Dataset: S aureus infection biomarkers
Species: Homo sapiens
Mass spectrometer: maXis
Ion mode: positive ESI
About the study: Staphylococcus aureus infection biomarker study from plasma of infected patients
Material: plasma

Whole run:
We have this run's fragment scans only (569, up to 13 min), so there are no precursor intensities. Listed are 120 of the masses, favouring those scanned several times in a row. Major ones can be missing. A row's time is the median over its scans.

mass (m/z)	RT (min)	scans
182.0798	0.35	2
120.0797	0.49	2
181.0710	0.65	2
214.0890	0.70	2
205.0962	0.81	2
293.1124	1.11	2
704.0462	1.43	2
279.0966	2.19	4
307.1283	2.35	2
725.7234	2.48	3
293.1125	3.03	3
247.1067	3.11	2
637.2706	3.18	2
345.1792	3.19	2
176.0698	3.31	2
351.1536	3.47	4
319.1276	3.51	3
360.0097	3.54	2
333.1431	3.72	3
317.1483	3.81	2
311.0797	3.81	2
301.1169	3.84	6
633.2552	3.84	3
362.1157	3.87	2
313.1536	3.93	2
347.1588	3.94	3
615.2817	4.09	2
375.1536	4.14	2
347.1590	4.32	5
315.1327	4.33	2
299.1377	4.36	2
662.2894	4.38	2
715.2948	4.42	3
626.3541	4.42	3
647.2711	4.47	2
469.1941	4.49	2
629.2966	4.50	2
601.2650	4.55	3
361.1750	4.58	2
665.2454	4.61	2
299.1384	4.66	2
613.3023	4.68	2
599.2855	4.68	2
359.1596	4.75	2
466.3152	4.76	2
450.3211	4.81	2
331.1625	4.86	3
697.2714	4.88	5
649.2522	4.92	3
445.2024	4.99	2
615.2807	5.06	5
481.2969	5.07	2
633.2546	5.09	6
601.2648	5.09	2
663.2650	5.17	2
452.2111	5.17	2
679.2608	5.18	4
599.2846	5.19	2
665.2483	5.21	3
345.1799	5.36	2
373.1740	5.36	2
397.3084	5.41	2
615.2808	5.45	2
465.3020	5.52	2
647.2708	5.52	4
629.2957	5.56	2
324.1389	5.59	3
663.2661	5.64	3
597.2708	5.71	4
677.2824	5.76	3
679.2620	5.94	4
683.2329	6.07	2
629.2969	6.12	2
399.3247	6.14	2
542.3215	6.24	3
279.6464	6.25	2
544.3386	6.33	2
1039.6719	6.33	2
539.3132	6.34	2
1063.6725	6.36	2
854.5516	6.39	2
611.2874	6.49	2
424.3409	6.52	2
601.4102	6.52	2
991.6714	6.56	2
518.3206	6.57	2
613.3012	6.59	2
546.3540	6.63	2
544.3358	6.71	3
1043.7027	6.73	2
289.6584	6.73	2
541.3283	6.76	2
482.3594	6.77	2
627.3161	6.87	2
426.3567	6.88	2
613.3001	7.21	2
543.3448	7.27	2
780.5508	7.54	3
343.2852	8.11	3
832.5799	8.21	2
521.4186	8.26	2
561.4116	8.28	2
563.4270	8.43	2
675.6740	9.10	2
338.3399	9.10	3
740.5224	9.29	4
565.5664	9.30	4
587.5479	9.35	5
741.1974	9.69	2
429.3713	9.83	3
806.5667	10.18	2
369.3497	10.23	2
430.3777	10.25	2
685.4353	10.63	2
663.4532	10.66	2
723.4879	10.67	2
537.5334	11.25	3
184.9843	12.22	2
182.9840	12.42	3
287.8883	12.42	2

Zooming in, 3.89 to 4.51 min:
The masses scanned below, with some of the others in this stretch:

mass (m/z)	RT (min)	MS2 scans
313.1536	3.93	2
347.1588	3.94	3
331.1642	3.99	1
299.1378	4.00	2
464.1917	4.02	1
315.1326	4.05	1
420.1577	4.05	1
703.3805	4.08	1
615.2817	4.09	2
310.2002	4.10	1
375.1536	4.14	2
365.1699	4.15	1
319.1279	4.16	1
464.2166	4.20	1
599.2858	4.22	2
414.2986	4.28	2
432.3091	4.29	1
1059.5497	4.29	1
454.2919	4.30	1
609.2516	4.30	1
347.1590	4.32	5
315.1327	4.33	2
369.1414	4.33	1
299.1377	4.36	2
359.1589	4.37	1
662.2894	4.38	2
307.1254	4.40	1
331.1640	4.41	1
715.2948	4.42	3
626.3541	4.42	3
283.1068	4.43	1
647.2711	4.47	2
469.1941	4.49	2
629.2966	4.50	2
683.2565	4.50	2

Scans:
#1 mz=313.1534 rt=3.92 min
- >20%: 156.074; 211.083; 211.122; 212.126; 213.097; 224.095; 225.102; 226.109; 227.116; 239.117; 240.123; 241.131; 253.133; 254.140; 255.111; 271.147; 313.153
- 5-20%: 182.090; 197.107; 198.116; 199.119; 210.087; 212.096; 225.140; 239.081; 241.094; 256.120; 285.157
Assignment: Ion C18H21N2O3+, likely [M+H]+ of C18H20N2O3; structure open.
Annotated peaks: 197.107 = C13H13N2+ | 211.122 = C14H15N2+ | 225.102 = C14H13N2O+ (C4H8O2 lost) | 227.116 = C14H15N2O+ (C4H6O2 lost) | 239.081 = C14H11N2O2+ (C4H10O lost) | 239.117 = C15H15N2O+ (C3H6O2 lost) | 241.094 = C14H13N2O2+ (C4H8O lost) | 241.131 = C15H17N2O+ (C3H4O2 lost) | 253.133 = C16H17N2O+ (C2H4O2 lost) | 255.111 = C15H15N2O2+ (C3H6O lost) | 285.157 = C17H21N2O2+ (CO lost) | 313.153 = C18H21N2O3+ precursor

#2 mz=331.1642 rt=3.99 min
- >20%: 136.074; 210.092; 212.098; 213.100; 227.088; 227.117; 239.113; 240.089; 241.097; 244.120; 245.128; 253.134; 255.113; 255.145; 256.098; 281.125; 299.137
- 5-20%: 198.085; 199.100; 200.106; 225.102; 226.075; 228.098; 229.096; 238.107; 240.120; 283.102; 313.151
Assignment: Ion C18H23N2O4+, likely [M+H]+ of C18H22N2O4; structure open.
Annotated peaks: 136.074 = C8H10NO+ | 200.106 = C13H14NO+ | 210.092 = C14H12NO+ | 213.100 = C13H13N2O+ | 225.102 = C14H13N2O+ | 227.117 = C14H15N2O+ | 229.096 = C13H13N2O2+ | 238.107 = C12H16NO4+ (C6H7N lost) | 240.120 = C12H18NO4+ (C6H5N lost) | 241.097 = C14H13N2O2+ (C4H10O2 lost) | 245.128 = C14H17N2O2+ (C4H6O2 lost) | 255.113 = C15H15N2O2+ (C3H8O2 lost) | 281.125 = C17H17N2O2+ | 299.137 = C17H19N2O3+ (CH4O lost) | 313.151 = C18H21N2O3+ (H2O lost)

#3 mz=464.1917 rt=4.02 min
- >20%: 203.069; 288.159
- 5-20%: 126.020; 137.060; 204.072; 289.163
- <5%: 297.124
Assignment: Ion C23H30NO9+, likely [M+H]+ of C23H29NO9; structure open.
Candidates for C23H29NO9 [M+H]+, with the chance of each: COc1cc(C=CC=CC(=O)N2CCCCC2)ccc1OC1OC(C(=O)O)C(O)C(O)C1O (in silico): 0.21 | COc1ccc(C=CC=CC(=O)N2CCCCC2)cc1OC1OC(C(=O)O)C(O)C(O)C1O (in silico): 0.03 | something else: 0.76
Annotated peaks: 137.060 = C8H9O2+ | 203.069 = C12H11O3+ | 288.159 = C17H22NO3+ | 297.124 = C22H17O+

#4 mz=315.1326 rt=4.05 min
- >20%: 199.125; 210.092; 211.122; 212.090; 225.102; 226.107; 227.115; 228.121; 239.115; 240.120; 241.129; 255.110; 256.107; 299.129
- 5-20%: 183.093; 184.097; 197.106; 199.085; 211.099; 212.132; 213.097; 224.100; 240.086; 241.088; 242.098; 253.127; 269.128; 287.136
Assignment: Tentative composition C17H19N2O4+.
Annotated peaks: 197.106 = C13H13N2+ | 199.085 = C12H11N2O+ | 211.122 = C14H15N2+ | 212.090 = C10H14NO4+ | 225.102 = C14H13N2O+ (C3H6O3 lost) | 226.107 = C11H16NO4+ (C6H3N lost) | 227.115 = C14H15N2O+ (C3H4O3 lost) | 255.110 = C15H15N2O2+ (C2H4O2 lost) | 269.128 = C16H17N2O2+ (CH2O2 lost) | 287.136 = C16H19N2O3+ (CO lost)

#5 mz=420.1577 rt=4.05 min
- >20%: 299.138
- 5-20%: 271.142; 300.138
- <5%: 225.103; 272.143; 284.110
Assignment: Ion C20H26N3O5S+, likely [M+H]+ of C20H25N3O5S; structure open.
Annotated peaks: 271.142 = C16H19N2O2+ | 284.110 = C17H18NOS+ | 299.138 = C17H19N2O3+

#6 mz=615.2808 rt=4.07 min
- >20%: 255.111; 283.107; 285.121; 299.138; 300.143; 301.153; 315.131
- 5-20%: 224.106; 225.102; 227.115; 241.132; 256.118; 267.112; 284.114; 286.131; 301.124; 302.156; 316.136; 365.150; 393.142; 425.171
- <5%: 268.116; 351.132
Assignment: Ion C34H39N4O7+, likely [M+H]+ of C34H38N4O7; structure open.
Annotated peaks: 224.106 = C15H14NO+ | 225.102 = C14H13N2O+ | 227.115 = C14H15N2O+ | 241.132 = C15H17N2O+ | 255.111 = C15H15N2O2+ | 256.118 = C12H18NO5+ | 267.112 = C16H15N2O2+ | 268.116 = C13H18NO5+ | 283.107 = C16H15N2O3+ | 285.121 = C16H17N2O3+ | 286.131 = C19H16N3+ | 299.138 = C17H19N2O3+ | 300.143 = C14H22NO6+ | 301.153 = C17H21N2O3+ | 315.131 = C17H19N2O4+ | 351.132 = C20H19N2O4+ | 393.142 = C22H21N2O5+

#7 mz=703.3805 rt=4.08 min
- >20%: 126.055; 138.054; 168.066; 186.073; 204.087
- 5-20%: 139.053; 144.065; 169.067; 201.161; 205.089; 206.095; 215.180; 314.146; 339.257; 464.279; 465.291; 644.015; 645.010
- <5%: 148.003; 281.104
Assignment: [M+H]+ of C34H58N2O11S; a weak lead is CC(=O)NC1C(OC2CCC3(C)C(C2)CC(O)C2C3CCC3(C)C(C(C)CCC(=O)NCCS(=O)(=O)O)CCC23)OC(CO)C(O)C1O or something close to it. Likely class: Steroids and steroid derivatives.
Candidates for C34H58N2O11S [M+H]+, with the chance of each: CC(=O)NC1C(OC2CCC3(C)C(C2)CC(O)C2C3CCC3(C)C(C(C)CCC(=O)NCCS(=O)(=O)O)CCC23)OC(CO)C(O)C1O: 0.36 | CC(=O)NC1C(OC2CCC3(C)C(CCC4C3CC(O)C3(C)C(C(C)CCC(=O)NCCS(=O)(=O)O)CCC43)C2)OC(CO)C(O)C1O: 0.10 | CC(=O)NC1C(OC2CC3CC(O)CCC3(C)C3CCC4(C)C(C(C)CCC(=O)NCCS(=O)(=O)O)CCC4C23)OC(CO)C(O)C1O (in silico): 0.05 | something else: 0.49
Annotated peaks: 126.055 = C6H8NO2+ | 138.054 = C7H8NO2+ | 144.065 = C6H10NO3+ | 201.161 = C15H21+ | 204.087 = C8H14NO5+ | 206.095 = C15H12N+ | 465.291 = C25H41N2O6+

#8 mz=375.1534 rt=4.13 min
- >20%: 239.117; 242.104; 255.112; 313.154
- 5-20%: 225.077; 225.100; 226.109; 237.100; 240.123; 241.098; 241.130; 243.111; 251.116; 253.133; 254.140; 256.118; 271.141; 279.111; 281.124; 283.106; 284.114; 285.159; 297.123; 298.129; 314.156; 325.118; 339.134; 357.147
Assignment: Tentative composition C19H23N2O6+.
Annotated peaks: 225.100 = C14H13N2O+ | 237.100 = C15H13N2O+ | 239.117 = C15H15N2O+ | 241.130 = C15H17N2O+ | 243.111 = C14H15N2O2+ | 251.116 = C16H15N2O+ | 253.133 = C16H17N2O+ | 255.112 = C15H15N2O2+ | 271.141 = C16H19N2O2+ | 279.111 = C17H15N2O2+ | 283.106 = C16H15N2O3+ (C3H8O3 lost) | 285.159 = C17H21N2O2+ (C2H2O4 lost) | 297.123 = C17H17N2O3+ (C2H6O3 lost) | 313.154 = C18H21N2O3+ (CH2O3 lost) | 325.118 = C18H17N2O4+ | 339.134 = C19H19N2O4+ (2 H2O lost)

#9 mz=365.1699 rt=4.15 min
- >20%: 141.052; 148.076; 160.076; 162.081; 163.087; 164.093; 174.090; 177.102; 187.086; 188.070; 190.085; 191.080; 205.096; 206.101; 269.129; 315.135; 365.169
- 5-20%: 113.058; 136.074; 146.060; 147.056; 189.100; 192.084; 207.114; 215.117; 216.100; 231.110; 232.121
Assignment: Tentative composition C18H25N2O6+. This ion alone may not settle the call.
Annotated peaks: 136.074 = C8H10NO+ | 146.060 = C9H8NO+ | 147.056 = C8H7N2O+ | 148.076 = C9H10NO+ | 160.076 = C10H10NO+ | 174.090 = C11H12NO+ | 177.102 = C10H13N2O+ | 187.086 = C11H11N2O+ | 188.070 = C11H10NO2+ | 189.100 = C11H13N2O+ | 190.085 = C11H12NO2+ | 191.080 = C10H11N2O2+ | 205.096 = C11H13N2O2+ | 207.114 = C16H15+ | 215.117 = C13H15N2O+ | 216.100 = C13H14NO2+ | 231.110 = C13H15N2O2+ | 269.129 = C16H17N2O2+ | 315.135 = C17H19N2O4+ | 365.169 = C18H25N2O6+ precursor

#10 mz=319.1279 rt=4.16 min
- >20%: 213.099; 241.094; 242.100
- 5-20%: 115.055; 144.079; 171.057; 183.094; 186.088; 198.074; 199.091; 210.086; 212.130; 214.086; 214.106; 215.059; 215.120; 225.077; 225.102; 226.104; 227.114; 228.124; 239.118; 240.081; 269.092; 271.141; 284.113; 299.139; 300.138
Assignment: Tentative composition C16H19N2O5+. This scan alone may not settle the call.
Annotated peaks: 144.079 = C10H10N+ | 198.074 = C9H12NO4+ | 213.099 = C13H13N2O+ | 214.086 = C13H12NO2+ | 214.106 = C10H16NO4+ | 225.102 = C14H13N2O+ (C2H6O4 lost) | 226.104 = C11H16NO4+ (C5H3NO lost) | 239.118 = C15H15N2O+ (CH4O4 lost) | 241.094 = C14H13N2O2+ (C2H6O3 lost) | 269.092 = C15H13N2O3+

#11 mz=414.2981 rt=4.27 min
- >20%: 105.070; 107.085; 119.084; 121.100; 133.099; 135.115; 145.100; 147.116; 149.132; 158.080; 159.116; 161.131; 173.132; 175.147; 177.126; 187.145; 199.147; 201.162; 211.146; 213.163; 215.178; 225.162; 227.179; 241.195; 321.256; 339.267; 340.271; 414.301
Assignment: The ion is C26H40NO3+. Likely class: Steroids and steroid derivatives.
Annotated peaks: 105.070 = C8H9+ | 107.085 = C8H11+ | 119.084 = C9H11+ | 121.100 = C9H13+ | 133.099 = C10H13+ | 135.115 = C10H15+ | 145.100 = C11H13+ | 147.116 = C11H15+ | 149.132 = C11H17+ | 158.080 = C7H12NO3+ | 159.116 = C12H15+ | 161.131 = C12H17+ | 173.132 = C13H17+ | 175.147 = C13H19+ | 177.126 = C12H17O+ | 199.147 = C15H19+ | 201.162 = C15H21+ | 211.146 = C16H19+ | 213.163 = C16H21+ | 215.178 = C16H23+ | 225.162 = C17H21+ | 227.179 = C17H23+ | 241.195 = C18H25+ | 321.256 = C24H33+ (C2H7NO3 lost) | 339.267 = C24H35O+ (C2H5NO2 lost) | 414.301 = C26H40NO3+ precursor

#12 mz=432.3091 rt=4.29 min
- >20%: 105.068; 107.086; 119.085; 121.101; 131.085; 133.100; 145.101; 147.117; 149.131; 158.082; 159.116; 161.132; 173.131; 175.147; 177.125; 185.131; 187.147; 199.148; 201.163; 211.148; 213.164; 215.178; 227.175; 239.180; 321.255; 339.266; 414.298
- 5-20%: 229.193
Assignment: The ion is C26H42NO4+. This ion alone may not settle the call.
Annotated peaks: 105.068 = C8H9+ | 107.086 = C8H11+ | 119.085 = C9H11+ | 121.101 = C9H13+ | 131.085 = C10H11+ | 133.100 = C10H13+ | 145.101 = C11H13+ | 147.117 = C11H15+ | 149.131 = C11H17+ | 159.116 = C12H15+ | 161.132 = C12H17+ | 173.131 = C13H17+ | 175.147 = C13H19+ | 185.131 = C14H17+ | 187.147 = C14H19+ | 199.148 = C15H19+ | 201.163 = C15H21+ | 211.148 = C16H19+ | 213.164 = C16H21+ | 215.178 = C16H23+ | 229.193 = C17H25+ | 239.180 = C18H23+ | 321.255 = C24H33+ | 339.266 = C24H35O+ (C2H7NO3 lost) | 414.298 = C26H40NO3+ (H2O lost)

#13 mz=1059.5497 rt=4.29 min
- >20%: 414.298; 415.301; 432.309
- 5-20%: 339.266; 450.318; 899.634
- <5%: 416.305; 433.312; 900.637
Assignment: Tentative composition C52H87N2O16S2+. Likely class: Steroids and steroid derivatives.
Annotated peaks: 339.266 = C24H35O+

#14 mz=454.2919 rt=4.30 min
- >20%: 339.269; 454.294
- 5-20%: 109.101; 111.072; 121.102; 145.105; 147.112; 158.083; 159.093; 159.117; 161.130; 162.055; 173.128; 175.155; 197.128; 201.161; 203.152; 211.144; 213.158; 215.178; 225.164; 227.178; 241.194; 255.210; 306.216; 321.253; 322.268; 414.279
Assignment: Small ions: 159.117 C12H15+, 109.101 C8H13+. No formula scored well. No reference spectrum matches.

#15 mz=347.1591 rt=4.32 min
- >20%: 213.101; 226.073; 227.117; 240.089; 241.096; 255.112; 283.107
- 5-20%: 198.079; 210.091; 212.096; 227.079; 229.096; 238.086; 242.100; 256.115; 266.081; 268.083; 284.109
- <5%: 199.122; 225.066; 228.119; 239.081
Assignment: Ion C18H23N2O5+, likely [M+H]+ of C18H22N2O5; structure open.
Annotated peaks: 199.122 = C13H15N2+ | 210.091 = C14H12NO+ | 213.101 = C13H13N2O+ | 227.117 = C14H15N2O+ | 229.096 = C13H13N2O2+ | 238.086 = C15H12NO2+ | 241.096 = C14H13N2O2+ | 255.112 = C15H15N2O2+ (C3H8O3 lost) | 266.081 = C16H12NO3+ | 283.107 = C16H15N2O3+

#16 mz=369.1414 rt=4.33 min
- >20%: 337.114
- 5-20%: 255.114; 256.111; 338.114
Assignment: Comes out with scan 15, and together they fit one molecule, C18H22N2O5, as [M+H]+ there and [M+Na]+ here. That would make the ion C18H22N2NaO5+.
Annotated peaks: 337.114 = C17H18N2NaO4+ (CH4O lost)

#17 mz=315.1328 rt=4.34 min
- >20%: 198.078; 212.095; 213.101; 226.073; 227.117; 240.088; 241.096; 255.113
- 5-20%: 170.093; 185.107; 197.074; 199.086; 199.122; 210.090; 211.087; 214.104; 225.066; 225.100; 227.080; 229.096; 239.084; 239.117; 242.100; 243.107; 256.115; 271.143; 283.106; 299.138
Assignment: Ion C17H19N2O4+, likely [M+H]+ of C17H18N2O4; structure open.
Annotated peaks: 185.107 = C12H13N2+ | 199.086 = C12H11N2O+ | 199.122 = C13H15N2+ | 210.090 = C14H12NO+ | 213.101 = C13H13N2O+ | 225.066 = C13H9N2O2+ (C4H10O2 lost) | 225.100 = C14H13N2O+ (C3H6O3 lost) | 227.080 = C13H11N2O2+ (C4H8O2 lost) | 227.117 = C14H15N2O+ (C3H4O3 lost) | 229.096 = C13H13N2O2+ (C4H6O2 lost) | 239.117 = C15H15N2O+ (C2H4O3 lost) | 241.096 = C14H13N2O2+ (C3H6O2 lost) | 255.113 = C15H15N2O2+ (C2H4O2 lost) | 271.143 = C16H19N2O2+ (CO2 lost) | 283.106 = C16H15N2O3+ (CH4O lost)

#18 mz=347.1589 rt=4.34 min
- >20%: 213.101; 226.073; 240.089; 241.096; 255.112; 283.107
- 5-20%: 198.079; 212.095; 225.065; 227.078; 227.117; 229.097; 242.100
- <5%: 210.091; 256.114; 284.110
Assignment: Ion C18H23N2O5+, likely [M+H]+ of C18H22N2O5; structure open.
Annotated peaks: 210.091 = C14H12NO+ | 213.101 = C13H13N2O+ | 227.117 = C14H15N2O+ | 229.097 = C13H13N2O2+ | 241.096 = C14H13N2O2+ | 255.112 = C15H15N2O2+ (C3H8O3 lost) | 283.107 = C16H15N2O3+

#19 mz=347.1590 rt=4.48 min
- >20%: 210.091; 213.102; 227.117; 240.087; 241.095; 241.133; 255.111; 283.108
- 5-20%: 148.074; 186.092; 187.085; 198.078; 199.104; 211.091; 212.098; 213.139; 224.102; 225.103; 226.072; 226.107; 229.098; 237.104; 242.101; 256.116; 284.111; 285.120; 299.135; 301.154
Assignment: The ion is C18H23N2O5+.
Annotated peaks: 148.074 = C9H10NO+ | 186.092 = C12H12NO+ | 187.085 = C11H11N2O+ | 210.091 = C14H12NO+ | 213.102 = C13H13N2O+ | 213.139 = C14H17N2+ | 225.103 = C14H13N2O+ | 226.107 = C11H16NO4+ | 227.117 = C14H15N2O+ | 241.095 = C14H13N2O2+ | 241.133 = C15H17N2O+ | 255.111 = C15H15N2O2+ (C3H8O3 lost) | 283.108 = C16H15N2O3+ | 285.120 = C16H17N2O3+ (C2H6O2 lost) | 299.135 = C17H19N2O3+ (CH4O2 lost) | 301.154 = C17H21N2O3+ (CH2O2 lost)

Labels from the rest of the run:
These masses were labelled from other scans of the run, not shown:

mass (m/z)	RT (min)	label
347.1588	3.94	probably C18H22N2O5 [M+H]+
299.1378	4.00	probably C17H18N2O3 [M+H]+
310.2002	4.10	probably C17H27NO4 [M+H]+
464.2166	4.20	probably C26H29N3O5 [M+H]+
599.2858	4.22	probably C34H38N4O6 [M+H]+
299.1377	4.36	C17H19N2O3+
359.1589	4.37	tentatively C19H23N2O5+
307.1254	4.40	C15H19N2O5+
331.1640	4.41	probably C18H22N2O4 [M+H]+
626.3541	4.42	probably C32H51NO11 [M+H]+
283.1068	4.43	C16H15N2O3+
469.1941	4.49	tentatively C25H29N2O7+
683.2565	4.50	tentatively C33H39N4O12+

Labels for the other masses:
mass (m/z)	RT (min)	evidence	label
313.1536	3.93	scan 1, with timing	probably [M+H-H2O]+ of the molecule that gives 331.1642 (C18H22N2O4)
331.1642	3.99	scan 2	probably C18H22N2O4 [M+H]+
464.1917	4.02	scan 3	probably C23H29NO9 [M+H]+
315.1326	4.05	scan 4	tentatively C17H19N2O4+
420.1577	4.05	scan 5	probably C20H25N3O5S [M+H]+
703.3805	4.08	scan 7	tentatively CC(=O)NC1C(OC2CCC3(C)C(C2)CC(O)C2C3CCC3(C)C(C(C)CCC(=O)NCCS(=O)(=O)O)CCC23)OC(CO)C(O)C1O or an isomer, C34H58N2O11S [M+H]+
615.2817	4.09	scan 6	probably C34H38N4O7 [M+H]+
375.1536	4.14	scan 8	tentatively C19H23N2O6+
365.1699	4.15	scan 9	tentatively C18H25N2O6+
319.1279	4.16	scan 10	tentatively C16H19N2O5+
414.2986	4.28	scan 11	C26H40NO3+
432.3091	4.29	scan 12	probably C26H42NO4+
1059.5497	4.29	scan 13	tentatively C52H87N2O16S2+
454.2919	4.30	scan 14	no label
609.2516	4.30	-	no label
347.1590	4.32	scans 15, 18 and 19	probably C18H22N2O5 [M+H]+
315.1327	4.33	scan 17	probably C17H18N2O4 [M+H]+
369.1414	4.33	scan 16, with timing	probably [M+Na]+ of the molecule that gives 347.1590 (C18H22N2O5)
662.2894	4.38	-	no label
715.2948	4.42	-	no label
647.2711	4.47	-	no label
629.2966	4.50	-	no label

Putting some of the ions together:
- At 3.99 min, 2 masses probably come from one molecule, C18H22N2O4: 331.1642 [M+H]+ and 313.1536 [M+H-H2O]+.
- At 4.32 min, 2 masses probably come from one molecule, C18H22N2O5: 347.1590 [M+H]+ and 369.1414 [M+Na]+.